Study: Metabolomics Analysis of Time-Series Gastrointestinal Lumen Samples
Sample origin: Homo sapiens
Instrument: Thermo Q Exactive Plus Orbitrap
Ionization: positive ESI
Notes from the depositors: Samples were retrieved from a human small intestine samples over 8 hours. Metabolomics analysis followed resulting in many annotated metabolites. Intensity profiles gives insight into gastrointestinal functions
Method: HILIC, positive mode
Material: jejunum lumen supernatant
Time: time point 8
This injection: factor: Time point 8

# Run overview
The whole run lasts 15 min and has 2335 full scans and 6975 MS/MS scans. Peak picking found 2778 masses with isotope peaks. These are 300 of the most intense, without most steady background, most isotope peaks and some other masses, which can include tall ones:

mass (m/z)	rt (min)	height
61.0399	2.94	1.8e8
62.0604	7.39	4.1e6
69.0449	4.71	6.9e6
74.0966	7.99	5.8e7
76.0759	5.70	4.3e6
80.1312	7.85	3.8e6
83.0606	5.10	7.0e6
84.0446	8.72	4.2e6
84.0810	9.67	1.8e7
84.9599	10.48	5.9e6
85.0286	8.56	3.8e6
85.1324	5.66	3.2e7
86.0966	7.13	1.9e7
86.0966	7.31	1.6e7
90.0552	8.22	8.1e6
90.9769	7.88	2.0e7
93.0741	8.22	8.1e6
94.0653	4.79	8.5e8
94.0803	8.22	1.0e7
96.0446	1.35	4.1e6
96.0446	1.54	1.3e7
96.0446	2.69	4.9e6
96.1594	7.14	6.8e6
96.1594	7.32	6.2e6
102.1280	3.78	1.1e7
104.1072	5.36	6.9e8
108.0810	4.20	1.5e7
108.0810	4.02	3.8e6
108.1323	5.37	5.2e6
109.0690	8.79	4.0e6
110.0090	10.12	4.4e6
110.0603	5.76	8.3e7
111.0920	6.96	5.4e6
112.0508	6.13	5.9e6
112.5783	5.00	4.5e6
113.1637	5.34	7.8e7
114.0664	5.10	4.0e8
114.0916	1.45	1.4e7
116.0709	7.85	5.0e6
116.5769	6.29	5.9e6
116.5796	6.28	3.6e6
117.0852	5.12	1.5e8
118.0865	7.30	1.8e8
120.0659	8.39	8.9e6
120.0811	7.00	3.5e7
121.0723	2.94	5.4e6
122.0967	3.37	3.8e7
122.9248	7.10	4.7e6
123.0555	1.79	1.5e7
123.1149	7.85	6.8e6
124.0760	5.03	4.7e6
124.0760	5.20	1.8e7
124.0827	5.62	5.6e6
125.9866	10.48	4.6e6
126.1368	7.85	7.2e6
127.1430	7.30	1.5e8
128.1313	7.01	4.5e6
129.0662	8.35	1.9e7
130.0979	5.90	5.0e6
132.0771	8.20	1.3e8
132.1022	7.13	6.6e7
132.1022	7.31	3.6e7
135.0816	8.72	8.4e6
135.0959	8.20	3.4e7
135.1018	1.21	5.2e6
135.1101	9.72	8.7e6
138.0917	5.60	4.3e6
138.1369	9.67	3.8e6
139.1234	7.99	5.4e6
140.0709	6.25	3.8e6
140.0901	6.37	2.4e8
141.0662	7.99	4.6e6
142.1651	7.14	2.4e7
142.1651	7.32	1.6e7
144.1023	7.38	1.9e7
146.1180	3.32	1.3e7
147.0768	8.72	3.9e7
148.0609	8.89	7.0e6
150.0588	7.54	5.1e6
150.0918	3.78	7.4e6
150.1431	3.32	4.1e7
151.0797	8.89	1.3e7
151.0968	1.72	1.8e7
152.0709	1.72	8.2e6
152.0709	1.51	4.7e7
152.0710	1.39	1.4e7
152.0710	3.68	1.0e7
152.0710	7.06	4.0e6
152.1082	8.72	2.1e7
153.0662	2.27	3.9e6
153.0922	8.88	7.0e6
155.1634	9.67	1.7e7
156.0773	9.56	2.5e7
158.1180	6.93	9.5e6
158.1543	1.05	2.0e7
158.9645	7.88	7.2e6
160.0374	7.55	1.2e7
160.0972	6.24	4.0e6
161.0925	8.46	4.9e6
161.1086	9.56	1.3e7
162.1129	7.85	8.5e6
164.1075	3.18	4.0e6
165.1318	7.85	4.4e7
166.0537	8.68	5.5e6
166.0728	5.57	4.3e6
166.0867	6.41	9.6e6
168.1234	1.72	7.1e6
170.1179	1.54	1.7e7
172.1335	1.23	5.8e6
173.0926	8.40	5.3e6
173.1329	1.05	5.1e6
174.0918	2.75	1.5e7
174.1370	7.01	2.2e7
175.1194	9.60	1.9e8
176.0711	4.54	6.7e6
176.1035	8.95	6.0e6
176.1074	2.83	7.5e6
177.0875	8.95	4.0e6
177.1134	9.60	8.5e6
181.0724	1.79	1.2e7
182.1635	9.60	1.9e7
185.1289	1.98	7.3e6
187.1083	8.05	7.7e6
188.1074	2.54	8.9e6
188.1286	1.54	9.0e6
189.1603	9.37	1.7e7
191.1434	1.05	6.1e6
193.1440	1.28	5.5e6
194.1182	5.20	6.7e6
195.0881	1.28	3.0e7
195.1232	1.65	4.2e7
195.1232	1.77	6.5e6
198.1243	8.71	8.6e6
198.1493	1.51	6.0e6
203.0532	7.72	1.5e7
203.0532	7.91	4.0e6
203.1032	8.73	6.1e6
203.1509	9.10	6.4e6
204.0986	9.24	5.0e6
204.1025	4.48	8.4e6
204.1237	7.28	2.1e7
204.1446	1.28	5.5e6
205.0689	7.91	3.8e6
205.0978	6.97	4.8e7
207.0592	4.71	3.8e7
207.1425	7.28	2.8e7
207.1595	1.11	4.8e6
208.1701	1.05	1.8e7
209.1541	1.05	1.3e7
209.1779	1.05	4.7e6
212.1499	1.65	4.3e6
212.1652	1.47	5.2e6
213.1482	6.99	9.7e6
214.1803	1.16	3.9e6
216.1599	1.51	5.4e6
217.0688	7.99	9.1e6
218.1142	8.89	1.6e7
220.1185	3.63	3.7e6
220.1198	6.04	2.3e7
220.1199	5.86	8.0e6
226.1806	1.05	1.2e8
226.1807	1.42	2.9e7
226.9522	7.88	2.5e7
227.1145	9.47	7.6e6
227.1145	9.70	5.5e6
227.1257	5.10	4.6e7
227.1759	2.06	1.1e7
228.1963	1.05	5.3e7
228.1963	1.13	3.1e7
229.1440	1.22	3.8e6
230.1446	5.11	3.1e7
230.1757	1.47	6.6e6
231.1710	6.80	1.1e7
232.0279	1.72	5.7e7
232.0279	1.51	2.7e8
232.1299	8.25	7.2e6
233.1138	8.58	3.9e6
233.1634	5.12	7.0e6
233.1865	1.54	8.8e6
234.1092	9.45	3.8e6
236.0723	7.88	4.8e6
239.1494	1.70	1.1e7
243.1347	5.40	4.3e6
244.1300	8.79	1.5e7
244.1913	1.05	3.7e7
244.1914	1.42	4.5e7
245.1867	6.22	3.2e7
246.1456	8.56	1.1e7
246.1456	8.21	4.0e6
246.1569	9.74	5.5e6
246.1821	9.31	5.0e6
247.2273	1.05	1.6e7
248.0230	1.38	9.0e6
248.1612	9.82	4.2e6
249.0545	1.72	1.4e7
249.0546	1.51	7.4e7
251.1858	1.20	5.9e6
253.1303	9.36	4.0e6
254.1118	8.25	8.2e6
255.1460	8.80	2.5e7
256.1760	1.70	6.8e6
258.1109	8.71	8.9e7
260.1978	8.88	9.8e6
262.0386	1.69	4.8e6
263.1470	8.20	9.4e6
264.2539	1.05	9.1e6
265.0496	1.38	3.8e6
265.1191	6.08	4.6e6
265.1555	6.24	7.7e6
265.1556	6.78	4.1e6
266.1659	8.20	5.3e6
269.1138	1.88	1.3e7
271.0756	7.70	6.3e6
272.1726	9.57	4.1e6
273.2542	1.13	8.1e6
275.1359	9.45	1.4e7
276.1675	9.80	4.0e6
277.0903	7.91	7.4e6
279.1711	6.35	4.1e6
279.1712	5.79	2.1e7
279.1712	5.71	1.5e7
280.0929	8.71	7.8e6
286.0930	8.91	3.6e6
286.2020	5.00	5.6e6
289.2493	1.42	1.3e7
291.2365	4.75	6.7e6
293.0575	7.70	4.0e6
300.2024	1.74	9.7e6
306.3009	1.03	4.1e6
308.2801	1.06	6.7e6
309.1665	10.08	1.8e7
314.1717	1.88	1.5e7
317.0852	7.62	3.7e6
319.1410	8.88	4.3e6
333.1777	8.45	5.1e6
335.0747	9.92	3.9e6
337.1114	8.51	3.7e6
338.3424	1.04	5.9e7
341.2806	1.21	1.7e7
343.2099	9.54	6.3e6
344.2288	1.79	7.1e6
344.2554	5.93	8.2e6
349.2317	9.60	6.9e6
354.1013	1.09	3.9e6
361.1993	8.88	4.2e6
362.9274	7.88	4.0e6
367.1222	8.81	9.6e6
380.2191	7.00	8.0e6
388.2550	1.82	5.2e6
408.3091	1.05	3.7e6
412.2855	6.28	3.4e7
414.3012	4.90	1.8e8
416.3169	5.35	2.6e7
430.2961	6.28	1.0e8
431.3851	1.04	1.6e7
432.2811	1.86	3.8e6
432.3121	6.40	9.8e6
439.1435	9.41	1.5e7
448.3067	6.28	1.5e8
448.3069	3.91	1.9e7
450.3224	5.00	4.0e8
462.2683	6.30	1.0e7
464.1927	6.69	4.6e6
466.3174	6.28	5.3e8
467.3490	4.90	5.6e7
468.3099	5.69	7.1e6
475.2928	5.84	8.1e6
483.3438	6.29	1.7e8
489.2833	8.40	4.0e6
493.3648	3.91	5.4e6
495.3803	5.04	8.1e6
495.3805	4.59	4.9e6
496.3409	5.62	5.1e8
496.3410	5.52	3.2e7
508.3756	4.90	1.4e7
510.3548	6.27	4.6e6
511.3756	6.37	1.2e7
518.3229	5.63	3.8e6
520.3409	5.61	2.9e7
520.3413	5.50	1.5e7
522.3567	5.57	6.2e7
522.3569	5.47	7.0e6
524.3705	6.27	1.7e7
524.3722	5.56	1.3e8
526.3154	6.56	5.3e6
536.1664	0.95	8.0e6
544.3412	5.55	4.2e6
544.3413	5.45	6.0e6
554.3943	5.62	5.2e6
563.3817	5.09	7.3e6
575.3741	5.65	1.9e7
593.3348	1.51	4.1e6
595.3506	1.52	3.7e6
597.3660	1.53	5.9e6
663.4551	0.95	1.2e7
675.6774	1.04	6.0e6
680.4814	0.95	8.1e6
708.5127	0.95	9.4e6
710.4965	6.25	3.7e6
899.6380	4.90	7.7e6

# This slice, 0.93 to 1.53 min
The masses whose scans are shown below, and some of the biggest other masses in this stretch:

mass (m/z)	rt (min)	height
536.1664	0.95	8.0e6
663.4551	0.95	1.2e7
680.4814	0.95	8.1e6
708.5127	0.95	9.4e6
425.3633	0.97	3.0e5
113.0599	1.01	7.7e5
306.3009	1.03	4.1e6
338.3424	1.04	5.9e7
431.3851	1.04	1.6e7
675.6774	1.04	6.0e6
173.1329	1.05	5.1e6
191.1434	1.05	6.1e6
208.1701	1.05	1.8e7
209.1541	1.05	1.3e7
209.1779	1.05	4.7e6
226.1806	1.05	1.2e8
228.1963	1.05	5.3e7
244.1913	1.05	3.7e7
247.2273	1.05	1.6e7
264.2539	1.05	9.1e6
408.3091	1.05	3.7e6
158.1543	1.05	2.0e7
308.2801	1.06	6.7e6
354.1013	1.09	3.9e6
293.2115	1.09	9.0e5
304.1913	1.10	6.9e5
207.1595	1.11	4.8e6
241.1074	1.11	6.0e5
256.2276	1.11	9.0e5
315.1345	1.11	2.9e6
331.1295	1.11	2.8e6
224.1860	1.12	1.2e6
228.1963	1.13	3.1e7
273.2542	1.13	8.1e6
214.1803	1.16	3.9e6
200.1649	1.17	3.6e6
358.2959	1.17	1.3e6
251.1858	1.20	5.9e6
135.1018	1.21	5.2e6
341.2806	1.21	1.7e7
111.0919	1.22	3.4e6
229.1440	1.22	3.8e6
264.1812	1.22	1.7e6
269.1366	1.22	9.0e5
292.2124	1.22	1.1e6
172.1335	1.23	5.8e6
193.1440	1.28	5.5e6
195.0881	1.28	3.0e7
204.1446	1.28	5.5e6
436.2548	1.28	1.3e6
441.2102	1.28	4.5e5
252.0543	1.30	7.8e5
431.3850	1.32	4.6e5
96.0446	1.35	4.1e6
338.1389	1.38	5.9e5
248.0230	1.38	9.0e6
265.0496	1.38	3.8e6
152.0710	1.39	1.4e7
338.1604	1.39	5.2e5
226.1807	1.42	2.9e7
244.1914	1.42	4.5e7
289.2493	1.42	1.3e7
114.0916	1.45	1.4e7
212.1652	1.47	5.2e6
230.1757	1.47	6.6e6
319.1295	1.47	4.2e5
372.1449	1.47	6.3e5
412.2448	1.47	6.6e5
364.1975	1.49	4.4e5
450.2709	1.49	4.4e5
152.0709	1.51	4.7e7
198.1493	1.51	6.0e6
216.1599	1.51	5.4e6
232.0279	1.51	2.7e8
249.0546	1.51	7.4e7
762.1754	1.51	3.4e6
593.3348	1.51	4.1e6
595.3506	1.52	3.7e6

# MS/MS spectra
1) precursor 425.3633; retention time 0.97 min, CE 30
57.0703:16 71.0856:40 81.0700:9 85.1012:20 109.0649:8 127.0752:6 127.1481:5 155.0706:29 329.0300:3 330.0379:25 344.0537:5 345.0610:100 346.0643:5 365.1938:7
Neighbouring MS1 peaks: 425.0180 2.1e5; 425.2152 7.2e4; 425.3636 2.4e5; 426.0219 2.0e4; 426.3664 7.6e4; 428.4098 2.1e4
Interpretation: The ion is C26H49O4+. The spectrum may be mixed.

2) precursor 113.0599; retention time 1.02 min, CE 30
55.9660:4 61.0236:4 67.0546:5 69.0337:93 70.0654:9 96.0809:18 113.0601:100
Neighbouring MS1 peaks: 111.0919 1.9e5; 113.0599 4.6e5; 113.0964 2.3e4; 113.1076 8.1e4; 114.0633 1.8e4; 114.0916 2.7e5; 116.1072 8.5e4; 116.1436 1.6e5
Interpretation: [M+H-H2O]+ of C6H10O3; best candidate, uncertain: (Hydroxyethyl)methacrylate, C=C(C)C(=O)OCCO. Estimated probability 0.64.
Peaks: 67.0546: C5H7+ loss of CH2O2; 69.0337: C4H5O+ loss of C2H4O; 113.0601: precursor
Ranked candidates for C6H10O3 [M+H-H2O]+: (Hydroxyethyl)methacrylate, C=C(C)C(=O)OCCO, p=64%; none of these, p=36%

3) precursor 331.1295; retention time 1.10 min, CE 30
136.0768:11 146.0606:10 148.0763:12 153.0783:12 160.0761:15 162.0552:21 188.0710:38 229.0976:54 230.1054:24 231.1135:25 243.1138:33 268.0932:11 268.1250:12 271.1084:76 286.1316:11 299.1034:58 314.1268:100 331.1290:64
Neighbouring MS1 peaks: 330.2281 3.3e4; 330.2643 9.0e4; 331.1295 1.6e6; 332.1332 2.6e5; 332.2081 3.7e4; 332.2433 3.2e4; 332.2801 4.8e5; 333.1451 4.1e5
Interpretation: Likely formula C17H18N2O5 ([M+H]+, ion C17H19N2O5+). Estimated probability 0.71.
Peaks: 136.0768: C8H10NO+ loss of C9H9NO4; 146.0606: C9H8NO+ loss of C8H11NO4; 148.0763: C9H10NO+ loss of C8H9NO4; 153.0783: C8H11NO2+•; 160.0761: C10H10NO+ loss of C7H9NO4; 162.0552: C9H8NO2+ loss of C8H11NO3; 188.0710: C11H10NO2+ loss of C6H9NO3; 229.0976: C13H13N2O2+ loss of C4H6O3; 230.1054: C13H14N2O2+•; 231.1135: C13H15N2O2+ loss of C4H4O3; 243.1138: C14H15N2O2+ loss of C3H4O3; 271.1084: C15H15N2O3+ loss of C2H4O2; 286.1316: C16H18N2O3+•; 299.1034: C16H15N2O4+ loss of CH4O; 314.1268: C17H18N2O4+•; 331.1290: precursor

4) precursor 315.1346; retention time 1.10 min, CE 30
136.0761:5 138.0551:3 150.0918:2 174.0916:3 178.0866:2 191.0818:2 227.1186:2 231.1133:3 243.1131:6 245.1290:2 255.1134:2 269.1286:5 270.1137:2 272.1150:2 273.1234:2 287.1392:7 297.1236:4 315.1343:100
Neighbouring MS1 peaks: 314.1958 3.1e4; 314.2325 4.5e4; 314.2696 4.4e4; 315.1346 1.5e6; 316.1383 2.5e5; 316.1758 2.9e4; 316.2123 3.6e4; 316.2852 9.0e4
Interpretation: Likely formula C17H18N2O4 ([M+H]+, ion C17H19N2O4+). Estimated probability 0.76.
Peaks: 136.0761: C8H10NO+ loss of C9H9NO3; 138.0551: C7H8NO2+ loss of C10H11NO2; 150.0918: C9H12NO+ loss of C8H7NO3; 174.0916: C11H12NO+ loss of C6H7NO3; 178.0866: C10H12NO2+ loss of C7H7NO2; 191.0818: C10H11N2O2+ loss of C7H8O2; 227.1186: C14H15N2O+ loss of C3H4O3; 231.1133: C13H15N2O2+ loss of C4H4O2; 243.1131: C14H15N2O2+ loss of C3H4O2; 245.1290: C14H17N2O2+ loss of C3H2O2; 255.1134: C15H15N2O2+ loss of C2H4O2; 269.1286: C16H17N2O2+ loss of CH2O2; 270.1137: C16H16NO3+ loss of CH3NO; 273.1234: C15H17N2O3+ loss of C2H2O; 287.1392: C16H19N2O3+ loss of CO; 297.1236: C17H17N2O3+ loss of H2O; 315.1343: precursor

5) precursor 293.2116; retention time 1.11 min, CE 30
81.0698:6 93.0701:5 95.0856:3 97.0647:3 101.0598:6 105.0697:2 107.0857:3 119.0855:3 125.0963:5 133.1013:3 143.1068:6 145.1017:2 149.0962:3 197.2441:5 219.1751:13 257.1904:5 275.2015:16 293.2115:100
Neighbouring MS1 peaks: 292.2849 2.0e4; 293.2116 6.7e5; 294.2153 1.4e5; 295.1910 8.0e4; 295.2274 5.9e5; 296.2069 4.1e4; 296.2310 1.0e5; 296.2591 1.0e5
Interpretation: The ion is C18H29O3+. Estimated probability 0.99.
Peaks: 81.0698: C6H9+; 93.0701: C7H9+; 95.0856: C7H11+ loss of C11H18O3; 97.0647: C6H9O+ loss of C12H20O2; 101.0598: C5H9O2+ loss of C13H20O; 105.0697: C8H9+ loss of C10H20O3; 107.0857: C8H11+ loss of C10H18O3; 119.0855: C9H11+ loss of C9H18O3; 125.0963: C8H13O+ loss of C10H16O2; 133.1013: C10H13+ loss of C8H16O3; 143.1068: C8H15O2+ loss of C10H14O; 145.1017: C11H13+ loss of C7H16O3; 149.0962: C10H13O+ loss of C8H16O2; 219.1751: C15H23O+ loss of C3H6O2; 257.1904: C18H25O+ loss of 2 H2O; 275.2015: C18H27O2+ loss of H2O; 293.2115: precursor

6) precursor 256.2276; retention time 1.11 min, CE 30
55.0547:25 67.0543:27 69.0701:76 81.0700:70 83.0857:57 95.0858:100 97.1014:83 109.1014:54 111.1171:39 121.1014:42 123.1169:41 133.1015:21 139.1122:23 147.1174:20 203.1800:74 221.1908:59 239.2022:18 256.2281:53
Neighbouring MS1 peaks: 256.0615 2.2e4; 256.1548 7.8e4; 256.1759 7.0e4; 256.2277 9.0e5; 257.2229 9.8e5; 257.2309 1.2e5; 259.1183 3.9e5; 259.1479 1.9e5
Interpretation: The ion is C15H30NO2+. Estimated probability 1.00.
Peaks: 55.0547: C4H7+; 67.0543: C5H7+ loss of C10H23NO2; 69.0701: C5H9+ loss of C10H21NO2; 81.0700: C6H9+ loss of C9H21NO2; 83.0857: C6H11+ loss of C9H19NO2; 95.0858: C7H11+ loss of C8H19NO2; 97.1014: C7H13+ loss of C8H17NO2; 109.1014: C8H13+ loss of C7H17NO2; 111.1171: C8H15+ loss of C7H15NO2; 121.1014: C9H13+; 123.1169: C9H15+ loss of C6H15NO2; 133.1015: C10H13+; 139.1122: C9H15O+ loss of C6H15NO; 203.1800: C15H23+ loss of 2 H2O + NH3; 221.1908: C15H25O+ loss of H2O + NH3; 256.2281: precursor

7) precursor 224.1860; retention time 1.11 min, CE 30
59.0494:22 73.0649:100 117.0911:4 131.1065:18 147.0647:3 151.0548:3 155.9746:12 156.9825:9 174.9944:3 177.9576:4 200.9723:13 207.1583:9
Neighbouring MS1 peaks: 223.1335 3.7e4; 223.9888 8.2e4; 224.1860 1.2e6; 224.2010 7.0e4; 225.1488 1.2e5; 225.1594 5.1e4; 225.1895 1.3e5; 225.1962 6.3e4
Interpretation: Likely formula C10H22O4 ([M+NH4]+, ion C10H26NO4+). Estimated probability 0.98. Likely class: Organooxygen compounds.
Peaks: 59.0494: C3H7O+; 73.0649: C4H9O+; 131.1065: C7H15O2+
Ranked candidates for C10H22O4 [M+NH4]+: COCC(C)OCC(C)OCC(C)O, p=25%; none of these, p=75%

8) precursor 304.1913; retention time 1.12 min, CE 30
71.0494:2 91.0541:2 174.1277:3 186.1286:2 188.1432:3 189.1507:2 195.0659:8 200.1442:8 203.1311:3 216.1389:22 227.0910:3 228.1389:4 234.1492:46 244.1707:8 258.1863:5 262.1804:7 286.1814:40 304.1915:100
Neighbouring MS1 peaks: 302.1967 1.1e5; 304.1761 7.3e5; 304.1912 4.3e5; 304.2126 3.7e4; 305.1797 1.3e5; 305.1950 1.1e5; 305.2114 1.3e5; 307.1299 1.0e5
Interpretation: The ion is C18H26NO3+. Estimated probability 0.96.
Peaks: 71.0494: C4H7O+; 91.0541: C7H7+; 174.1277: C12H16N+ loss of C6H10O3; 186.1286: C13H16N+ loss of C5H10O3; 188.1432: C13H18N+ loss of C5H8O3; 200.1442: C14H18N+ loss of C4H8O3; 216.1389: C14H18NO+ loss of C4H8O2; 228.1389: C15H18NO+ loss of C3H8O2; 234.1492: C14H20NO2+ loss of C4H6O; 244.1707: C16H22NO+ loss of C2H4O2; 258.1863: C17H24NO+ loss of CH2O2; 262.1804: C16H24NO2+ loss of C2H2O; 286.1814: C18H24NO2+ loss of H2O; 304.1915: precursor

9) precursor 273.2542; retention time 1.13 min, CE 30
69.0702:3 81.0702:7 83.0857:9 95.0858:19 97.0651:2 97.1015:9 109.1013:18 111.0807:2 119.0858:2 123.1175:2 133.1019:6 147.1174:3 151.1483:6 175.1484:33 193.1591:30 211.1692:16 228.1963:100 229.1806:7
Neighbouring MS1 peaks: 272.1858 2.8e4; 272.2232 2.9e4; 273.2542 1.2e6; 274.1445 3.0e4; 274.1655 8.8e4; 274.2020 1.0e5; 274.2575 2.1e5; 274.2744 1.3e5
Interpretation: The ion is C15H33N2O2+. This ion alone may not settle the call. Estimated probability 0.95.
Peaks: 81.0702: C6H9+; 83.0857: C6H11+ loss of C9H22N2O2; 95.0858: C7H11+; 97.1015: C7H13+ loss of C8H20N2O2; 109.1013: C8H13+; 133.1019: C10H13+; 228.1963: C13H26NO2+ loss of C2H7N

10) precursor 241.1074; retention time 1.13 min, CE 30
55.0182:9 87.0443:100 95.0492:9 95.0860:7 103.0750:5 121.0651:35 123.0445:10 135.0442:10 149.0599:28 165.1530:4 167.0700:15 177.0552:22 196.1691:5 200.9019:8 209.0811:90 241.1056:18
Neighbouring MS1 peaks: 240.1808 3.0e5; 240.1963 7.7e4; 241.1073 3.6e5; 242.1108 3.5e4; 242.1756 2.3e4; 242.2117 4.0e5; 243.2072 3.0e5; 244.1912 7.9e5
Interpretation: Likely formula C12H16O5 ([M+H]+, ion C12H17O5+). Estimated probability 0.94.
Peaks: 55.0182: C3H3O+ loss of C9H14O4; 87.0443: C4H7O2+ loss of C8H10O3; 95.0492: C6H7O+ loss of C6H10O4; 95.0860: C7H11+ loss of C5H6O5; 103.0750: C5H11O2+ loss of C7H6O3; 121.0651: C8H9O+ loss of C4H8O4; 123.0445: C7H7O2+ loss of C5H10O3; 135.0442: C8H7O2+ loss of C4H10O3; 149.0599: C9H9O2+ loss of C3H8O3; 167.0700: C9H11O3+ loss of C3H6O2; 177.0552: C10H9O3+; 209.0811: C11H13O4+ loss of CH4O; 241.1056: precursor

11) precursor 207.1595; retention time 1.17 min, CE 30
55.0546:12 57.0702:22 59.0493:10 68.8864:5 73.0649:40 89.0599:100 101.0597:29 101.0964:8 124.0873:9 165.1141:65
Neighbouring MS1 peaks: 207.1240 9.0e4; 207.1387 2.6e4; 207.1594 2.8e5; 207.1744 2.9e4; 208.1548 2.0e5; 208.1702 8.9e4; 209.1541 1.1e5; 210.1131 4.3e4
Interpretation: Comes out with scan 7, and the two masses fit one molecule, C10H22O4, as [M+NH4]+ there and [M+H]+ here. [M+H]+ of C10H22O4; best candidate, uncertain: Triethylene glycol monobutyl ether, CCCCOCCOCCOCCO. Estimated probability 0.70. Likely class: Organooxygen compounds.
Peaks: 55.0546: C4H7+; 57.0702: C4H9+ loss of C6H14O4; 59.0493: C3H7O+ loss of C7H16O3; 73.0649: C4H9O+ loss of C6H14O3; 89.0599: C4H9O2+ loss of C6H14O2; 101.0597: C5H9O2+; 101.0964: C6H13O+ loss of C4H10O3
Ranked candidates for C10H22O4 [M+H]+: Triethylene glycol monobutyl ether, CCCCOCCOCCOCCO, p=70%; none of these, p=30%

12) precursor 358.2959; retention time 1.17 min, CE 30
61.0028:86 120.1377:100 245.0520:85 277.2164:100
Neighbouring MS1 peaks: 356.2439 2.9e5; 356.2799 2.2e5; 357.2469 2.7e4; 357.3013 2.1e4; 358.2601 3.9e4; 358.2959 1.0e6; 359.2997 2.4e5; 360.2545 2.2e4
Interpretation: Ion formula probably C20H40NO4+. Much of the strong signal is not assigned to this ion.

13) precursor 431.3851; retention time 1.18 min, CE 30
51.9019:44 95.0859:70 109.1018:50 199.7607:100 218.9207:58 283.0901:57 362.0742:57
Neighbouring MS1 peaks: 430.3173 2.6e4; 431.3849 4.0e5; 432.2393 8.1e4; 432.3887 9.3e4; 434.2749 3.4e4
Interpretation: Ion formula probably C24H51N2O4+. A better scan would help confirm this. Much of the strong signal is not assigned to this ion.

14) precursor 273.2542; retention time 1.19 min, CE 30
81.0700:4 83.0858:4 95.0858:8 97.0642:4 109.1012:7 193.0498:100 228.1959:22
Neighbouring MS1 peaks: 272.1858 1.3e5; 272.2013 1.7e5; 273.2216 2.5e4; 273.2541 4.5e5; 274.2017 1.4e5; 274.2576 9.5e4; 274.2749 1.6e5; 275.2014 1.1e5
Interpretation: The ion is C15H33N2O2+. This ion alone may not settle the call.

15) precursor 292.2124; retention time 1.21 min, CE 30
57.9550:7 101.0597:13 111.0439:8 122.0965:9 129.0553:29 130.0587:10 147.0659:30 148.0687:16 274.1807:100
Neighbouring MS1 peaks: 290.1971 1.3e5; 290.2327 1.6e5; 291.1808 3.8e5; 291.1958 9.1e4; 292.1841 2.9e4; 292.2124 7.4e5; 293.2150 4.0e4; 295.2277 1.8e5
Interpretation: Ion formula probably C14H30NO5+. This ion alone may not settle the call. Much of the strong signal is not assigned to this ion.

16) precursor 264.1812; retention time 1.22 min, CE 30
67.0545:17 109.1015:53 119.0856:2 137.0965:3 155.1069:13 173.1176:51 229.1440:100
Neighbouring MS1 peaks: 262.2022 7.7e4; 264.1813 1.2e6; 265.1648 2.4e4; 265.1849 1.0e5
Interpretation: A weak lead: MG 9:1;O, C12H22O5, [M+NH4]+. Estimated probability 0.56.
Peaks: 67.0545: C5H7+; 109.1015: C8H13+; 155.1069: C9H15O2+; 173.1176: C9H17O3+ loss of C3H9NO2; 229.1440: C12H21O4+ loss of H2O + NH3

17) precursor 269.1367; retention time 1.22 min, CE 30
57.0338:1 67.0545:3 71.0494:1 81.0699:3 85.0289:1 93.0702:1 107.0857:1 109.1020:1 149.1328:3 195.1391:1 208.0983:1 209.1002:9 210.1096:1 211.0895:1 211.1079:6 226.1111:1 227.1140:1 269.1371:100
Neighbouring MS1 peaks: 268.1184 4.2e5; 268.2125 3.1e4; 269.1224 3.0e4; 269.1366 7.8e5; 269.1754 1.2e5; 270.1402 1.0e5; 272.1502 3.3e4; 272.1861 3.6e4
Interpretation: Elutes with scan 16, and together they fit one molecule, C12H22O5, as [M+NH4]+ there and [M+Na]+ here. So this ion is probably C12H22NaO5+.

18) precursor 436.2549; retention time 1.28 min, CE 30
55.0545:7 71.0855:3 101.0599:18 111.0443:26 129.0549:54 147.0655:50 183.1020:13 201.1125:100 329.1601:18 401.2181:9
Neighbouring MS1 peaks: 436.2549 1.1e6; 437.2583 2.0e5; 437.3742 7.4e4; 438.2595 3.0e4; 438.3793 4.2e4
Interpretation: [M+NH4]+ of C20H34O9, probably (AA-BD)2 linear, O=C(O)CCCCC(=O)OCCCCOC(=O)CCCCC(=O)OCCCCO. Estimated probability 0.82. Likely class: Hydroxy acids and derivatives.
Peaks: 55.0545: C4H7+; 101.0599: C5H9O2+; 111.0443: C6H7O2+; 129.0549: C6H9O3+; 147.0655: C6H11O4+; 183.1020: C10H15O3+; 201.1125: C10H17O4+; 401.2181: C20H33O8+ loss of H2O + NH3
Ranked candidates for C20H34O9 [M+NH4]+: (AA-BD)2 linear, O=C(O)CCCCC(=O)OCCCCOC(=O)CCCCC(=O)OCCCCO, p=82%; none of these, p=18%

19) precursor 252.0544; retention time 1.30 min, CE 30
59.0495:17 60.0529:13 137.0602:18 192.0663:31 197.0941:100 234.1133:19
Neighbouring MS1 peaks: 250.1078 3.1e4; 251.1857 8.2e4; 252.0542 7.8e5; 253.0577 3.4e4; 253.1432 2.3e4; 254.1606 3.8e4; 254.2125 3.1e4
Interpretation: Fragments with one fitting formula: 137.0602 C8H9O2+, 59.0495 C3H7O+.

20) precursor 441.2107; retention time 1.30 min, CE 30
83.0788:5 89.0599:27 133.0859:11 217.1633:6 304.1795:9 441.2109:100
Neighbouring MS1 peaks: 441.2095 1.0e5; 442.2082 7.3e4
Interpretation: Comes out with scan 18, and together they fit one molecule, C20H34O9, as [M+NH4]+ there and [M+Na]+ here. [M+Na]+ of C20H34O9, probably (AA-BD)2 linear, O=C(O)CCCCC(=O)OCCCCOC(=O)CCCCC(=O)OCCCCO. Estimated probability 0.76. Likely class: Hydroxy acids and derivatives. This ion alone may not settle the call.
Peaks: 89.0599: C4H9O2+; 133.0859: C6H13O3+; 441.2109: precursor

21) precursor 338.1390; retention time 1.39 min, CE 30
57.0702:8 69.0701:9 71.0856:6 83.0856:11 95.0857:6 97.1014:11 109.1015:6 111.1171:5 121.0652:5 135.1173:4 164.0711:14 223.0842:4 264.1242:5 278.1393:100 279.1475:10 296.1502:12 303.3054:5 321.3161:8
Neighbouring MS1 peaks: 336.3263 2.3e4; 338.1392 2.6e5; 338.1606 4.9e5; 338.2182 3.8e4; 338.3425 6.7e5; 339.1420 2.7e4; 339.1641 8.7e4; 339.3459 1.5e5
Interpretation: Ranked ion formulas (unconfirmed): C20H20NO4+ 0.21. Fragments with one fitting formula: 121.0652 C8H9O+, 111.1171 C8H15+, 109.1015 C8H13+, 97.1014 C7H13+, 95.0857 C7H11+, 83.0856 C6H11+, 71.0856 C5H11+, 69.0701 C5H9+, 57.0702 C4H9+. The spectrum may be mixed.

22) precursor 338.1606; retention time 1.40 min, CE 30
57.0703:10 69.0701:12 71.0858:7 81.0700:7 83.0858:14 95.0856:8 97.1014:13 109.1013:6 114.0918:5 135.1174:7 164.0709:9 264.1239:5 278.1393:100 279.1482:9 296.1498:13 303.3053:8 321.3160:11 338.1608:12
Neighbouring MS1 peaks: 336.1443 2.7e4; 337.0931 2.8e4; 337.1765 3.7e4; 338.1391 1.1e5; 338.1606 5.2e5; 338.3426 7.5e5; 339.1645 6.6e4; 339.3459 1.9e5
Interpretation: Ion formula probably C17H24NO6+. Estimated probability 0.79. The spectrum may be mixed.
Peaks: 57.0703: C4H9+; 69.0701: C5H9+; 71.0858: C5H11+; 81.0700: C6H9+; 83.0858: C6H11+; 95.0856: C7H11+; 97.1014: C7H13+; 109.1013: C8H13+; 114.0918: C6H12NO+; 135.1174: C10H15+; 164.0709: C9H10NO2+ loss of C8H14O4; 264.1239: C14H18NO4+ loss of C3H6O2; 278.1393: C15H20NO4+ loss of C2H4O2; 296.1498: C15H22NO5+ loss of C2H2O; 338.1608: precursor

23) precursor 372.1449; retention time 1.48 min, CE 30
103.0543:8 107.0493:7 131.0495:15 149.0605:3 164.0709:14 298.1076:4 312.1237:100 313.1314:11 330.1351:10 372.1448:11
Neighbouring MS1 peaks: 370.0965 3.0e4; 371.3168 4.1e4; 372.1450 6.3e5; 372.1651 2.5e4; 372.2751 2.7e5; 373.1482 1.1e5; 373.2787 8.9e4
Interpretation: Ion formula probably C20H22NO6+. Estimated probability 0.67.
Peaks: 103.0543: C8H7+; 107.0493: C7H7O+; 131.0495: C9H7O+; 164.0709: C9H10NO2+; 312.1237: C18H18NO4+ loss of C2H4O2; 313.1314: C18H19NO4+•; 330.1351: C18H20NO5+ loss of C2H2O; 372.1448: precursor

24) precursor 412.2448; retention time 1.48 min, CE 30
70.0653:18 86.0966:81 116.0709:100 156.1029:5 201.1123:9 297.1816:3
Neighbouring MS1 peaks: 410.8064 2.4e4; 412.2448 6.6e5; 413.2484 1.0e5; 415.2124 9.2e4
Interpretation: Likely formula C20H33N3O6 ([M+H]+, ion C20H34N3O6+). Estimated probability 0.98. Likely class: Carboxylic acids and derivatives.
Peaks: 70.0653: C4H8N+; 86.0966: C5H12N+; 116.0709: C5H10NO2+; 156.1029: C8H14NO2+; 201.1123: C10H17O4+

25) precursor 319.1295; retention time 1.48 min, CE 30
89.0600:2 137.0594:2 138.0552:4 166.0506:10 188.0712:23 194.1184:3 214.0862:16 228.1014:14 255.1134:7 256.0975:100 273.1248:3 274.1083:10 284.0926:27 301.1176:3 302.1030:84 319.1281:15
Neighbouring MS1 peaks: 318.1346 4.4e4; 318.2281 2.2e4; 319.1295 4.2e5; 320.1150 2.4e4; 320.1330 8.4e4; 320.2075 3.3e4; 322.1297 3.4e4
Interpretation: The ion is C16H19N2O5+. Estimated probability 0.98.
Peaks: 166.0506: C8H8NO3+ loss of C8H11NO2; 188.0712: C11H10NO2+ loss of C5H9NO3; 214.0862: C13H12NO2+ loss of C3H7NO3; 255.1134: C15H15N2O2+ loss of CH2O2 + H2O; 256.0975: C15H14NO3+ loss of CH5NO2; 274.1083: C15H16NO4+ loss of CH3NO; 284.0926: C16H14NO4+ loss of H2O + NH3; 302.1030: C16H16NO5+ loss of NH3; 319.1281: precursor

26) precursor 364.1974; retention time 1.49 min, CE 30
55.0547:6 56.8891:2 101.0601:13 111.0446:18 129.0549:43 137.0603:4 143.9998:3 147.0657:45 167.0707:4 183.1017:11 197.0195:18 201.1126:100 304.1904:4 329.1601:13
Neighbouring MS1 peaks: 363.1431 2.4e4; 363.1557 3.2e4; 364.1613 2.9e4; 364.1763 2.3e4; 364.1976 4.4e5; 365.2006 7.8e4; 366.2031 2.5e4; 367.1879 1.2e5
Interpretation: [M+NH4]+ of C16H26O8; best candidate, uncertain: 6-[4-(5-carboxypentanoyloxy)butoxy]-6-oxohexanoic acid, O=C(O)CCCCC(=O)OCCCCOC(=O)CCCCC(=O)O. Estimated probability 0.62. Likely class: Carboxylic acids and derivatives.
Peaks: 55.0547: C4H7+; 101.0601: C5H9O2+; 111.0446: C6H7O2+; 129.0549: C6H9O3+; 147.0657: C6H11O4+; 167.0707: C9H11O3+; 183.1017: C10H15O3+ loss of C6H15NO5; 201.1126: C10H17O4+ loss of C6H13NO4; 329.1601: C16H25O7+ loss of H2O + NH3
Ranked candidates for C16H26O8 [M+NH4]+: 6-[4-(5-carboxypentanoyloxy)butoxy]-6-oxohexanoic acid, O=C(O)CCCCC(=O)OCCCCOC(=O)CCCCC(=O)O, p=62%; 6-[3-(5-carboxypentanoyloxy)butoxy]-6-oxohexanoic acid, CC(CCOC(=O)CCCCC(=O)O)OC(=O)CCCCC(=O)O, p=15%; none of these, p=23%

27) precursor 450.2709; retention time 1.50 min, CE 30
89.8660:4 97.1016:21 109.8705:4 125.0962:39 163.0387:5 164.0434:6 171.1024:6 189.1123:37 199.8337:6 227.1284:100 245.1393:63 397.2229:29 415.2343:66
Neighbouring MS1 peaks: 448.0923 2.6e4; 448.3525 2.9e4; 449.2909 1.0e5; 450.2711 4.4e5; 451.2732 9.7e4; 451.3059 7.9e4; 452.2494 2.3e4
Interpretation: Ion formula probably C21H40NO9+.
Peaks: 97.1016: C7H13+; 125.0962: C8H13O+; 163.0387: C9H7O3+; 171.1024: C9H15O3+; 189.1123: C9H17O4+; 227.1284: C12H19O4+; 245.1393: C12H21O5+; 397.2229: C21H33O7+ loss of 2 H2O + NH3; 415.2343: C21H35O8+ loss of H2O + NH3

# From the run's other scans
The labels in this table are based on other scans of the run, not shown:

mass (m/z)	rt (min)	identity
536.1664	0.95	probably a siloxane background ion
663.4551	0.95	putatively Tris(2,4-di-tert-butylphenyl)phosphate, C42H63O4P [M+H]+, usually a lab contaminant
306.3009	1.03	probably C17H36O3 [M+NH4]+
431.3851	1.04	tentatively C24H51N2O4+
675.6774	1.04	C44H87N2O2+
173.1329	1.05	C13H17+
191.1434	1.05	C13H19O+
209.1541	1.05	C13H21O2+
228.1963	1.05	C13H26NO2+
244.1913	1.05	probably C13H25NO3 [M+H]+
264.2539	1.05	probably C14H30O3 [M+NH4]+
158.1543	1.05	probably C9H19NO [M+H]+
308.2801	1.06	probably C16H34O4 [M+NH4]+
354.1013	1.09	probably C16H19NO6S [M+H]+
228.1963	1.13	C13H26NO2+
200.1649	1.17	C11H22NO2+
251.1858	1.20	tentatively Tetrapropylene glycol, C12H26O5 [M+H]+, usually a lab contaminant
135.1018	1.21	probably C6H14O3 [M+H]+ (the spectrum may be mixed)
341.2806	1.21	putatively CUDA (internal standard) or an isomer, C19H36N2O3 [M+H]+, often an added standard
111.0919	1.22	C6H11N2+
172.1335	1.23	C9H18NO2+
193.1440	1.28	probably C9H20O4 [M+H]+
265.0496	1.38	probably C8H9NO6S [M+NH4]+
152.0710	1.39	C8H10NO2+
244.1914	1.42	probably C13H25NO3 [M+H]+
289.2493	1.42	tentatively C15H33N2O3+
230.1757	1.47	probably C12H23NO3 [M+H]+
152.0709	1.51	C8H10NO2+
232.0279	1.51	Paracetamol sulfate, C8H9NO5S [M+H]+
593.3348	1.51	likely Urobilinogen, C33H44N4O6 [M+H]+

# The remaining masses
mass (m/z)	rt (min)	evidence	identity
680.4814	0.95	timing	probably [M+NH4]+ of the molecule that gives 663.4551 (putatively Tris(2,4-di-tert-butylphenyl)phosphate), usually a lab contaminant
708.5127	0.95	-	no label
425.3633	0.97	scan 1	probably C26H49O4+ (the spectrum may be mixed)
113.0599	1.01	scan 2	tentatively (Hydroxyethyl)methacrylate, C6H10O3 [M+H-H2O]+, usually a lab contaminant
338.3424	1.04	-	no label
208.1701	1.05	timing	probably [M+H-2H2O]+ of the molecule that gives 244.1913 (C13H25NO3)
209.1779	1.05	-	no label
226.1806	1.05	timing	probably [M+H-H2O]+ of the molecule that gives 244.1913 (C13H25NO3)
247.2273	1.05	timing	probably [M+H]+ of the molecule that gives 264.2539 (C14H30O3)
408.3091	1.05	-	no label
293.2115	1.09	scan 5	C18H29O3+
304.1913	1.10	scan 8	C18H26NO3+
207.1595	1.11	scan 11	tentatively Triethylene glycol monobutyl ether, C10H22O4 [M+H]+, usually a lab contaminant
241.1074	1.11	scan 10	probably C12H16O5 [M+H]+
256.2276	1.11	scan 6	C15H30NO2+
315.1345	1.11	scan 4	probably C17H18N2O4 [M+H]+
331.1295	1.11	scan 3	probably C17H18N2O5 [M+H]+
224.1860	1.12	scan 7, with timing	probably [M+NH4]+ of the molecule that gives 207.1595 (tentatively Triethylene glycol monobutyl ether), usually a lab contaminant
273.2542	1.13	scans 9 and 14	probably C15H33N2O2+
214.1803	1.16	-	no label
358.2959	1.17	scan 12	tentatively C20H40NO4+ (the spectrum may be mixed)
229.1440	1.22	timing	probably [M+H-H2O]+ of the molecule that gives 264.1812 (tentatively MG 9:1;O)
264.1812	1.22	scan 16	tentatively MG 9:1;O, C12H22O5 [M+NH4]+
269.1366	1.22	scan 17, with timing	probably [M+Na]+ of the molecule that gives 264.1812 (tentatively MG 9:1;O)
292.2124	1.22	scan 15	tentatively C14H30NO5+ (the spectrum may be mixed)
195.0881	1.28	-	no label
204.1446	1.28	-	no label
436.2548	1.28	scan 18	likely (AA-BD)2 linear, C20H34O9 [M+NH4]+, usually a lab contaminant
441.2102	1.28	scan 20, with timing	probably [M+Na]+ of the molecule that gives 436.2548 (likely (AA-BD)2 linear), usually a lab contaminant
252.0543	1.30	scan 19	no label
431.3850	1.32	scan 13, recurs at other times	tentatively C24H51N2O4+ (the spectrum may be mixed) (perhaps background, or a peak's tail)
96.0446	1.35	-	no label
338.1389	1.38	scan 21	no label
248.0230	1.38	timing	probably [M+H]+ of the molecule that gives 265.0496 (C8H9NO6S)
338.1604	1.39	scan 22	tentatively C17H24NO6+ (the spectrum may be mixed)
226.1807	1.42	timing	probably [M+H-H2O]+ of the molecule that gives 244.1914 (C13H25NO3)
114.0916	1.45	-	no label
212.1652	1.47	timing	probably [M+H-H2O]+ of the molecule that gives 230.1757 (C12H23NO3)
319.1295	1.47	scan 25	C16H19N2O5+
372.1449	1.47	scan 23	tentatively C20H22NO6+
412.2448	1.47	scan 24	probably C20H33N3O6 [M+H]+
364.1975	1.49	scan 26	tentatively 6-[4-(5-carboxypentanoyloxy)butoxy]-6-oxohexanoic acid, C16H26O8 [M+NH4]+, usually a lab contaminant
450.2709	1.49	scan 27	tentatively C21H40NO9+
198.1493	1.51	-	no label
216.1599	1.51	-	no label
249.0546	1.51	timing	probably [M+NH4]+ of the molecule that gives 232.0279 (Paracetamol sulfate)
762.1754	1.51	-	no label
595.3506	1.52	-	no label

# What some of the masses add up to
- At 0.95 min, 2 masses probably come from one molecule, putatively Tris(2,4-di-tert-butylphenyl)phosphate (C42H63O4P), usually a lab contaminant: 663.4551 [M+H]+ and 680.4814 [M+NH4]+.
- At 1.05 min, 3 masses probably come from one molecule, C13H25NO3: 244.1913 [M+H]+, 226.1806 [M+H-H2O]+ and 208.1701 [M+H-2H2O]+.
- At 1.05 min, 2 masses probably come from one molecule, C14H30O3: 264.2539 [M+NH4]+ and 247.2273 [M+H]+.
- At 1.11 min, 2 masses probably come from one molecule, tentatively Triethylene glycol monobutyl ether (C10H22O4), usually a lab contaminant: 207.1595 [M+H]+ and 224.1860 [M+NH4]+.
- At 1.22 min, 3 masses probably come from one molecule, tentatively MG 9:1;O (C12H22O5): 264.1812 [M+NH4]+, 269.1366 [M+Na]+ and 229.1440 [M+H-H2O]+.
- At 1.28 min, 2 masses probably come from one molecule, likely (AA-BD)2 linear (C20H34O9), usually a lab contaminant: 436.2548 [M+NH4]+ and 441.2102 [M+Na]+.
- At 1.38 min, 2 masses probably come from one molecule, C8H9NO6S: 265.0496 [M+NH4]+ and 248.0230 [M+H]+.
- At 1.42 min, 2 masses probably come from one molecule, C13H25NO3: 244.1914 [M+H]+ and 226.1807 [M+H-H2O]+.
- At 1.47 min, 2 masses probably come from one molecule, C12H23NO3: 230.1757 [M+H]+ and 212.1652 [M+H-H2O]+.
- At 1.51 min, 2 masses probably come from one molecule, Paracetamol sulfate (C8H9NO5S): 232.0279 [M+H]+ and 249.0546 [M+NH4]+.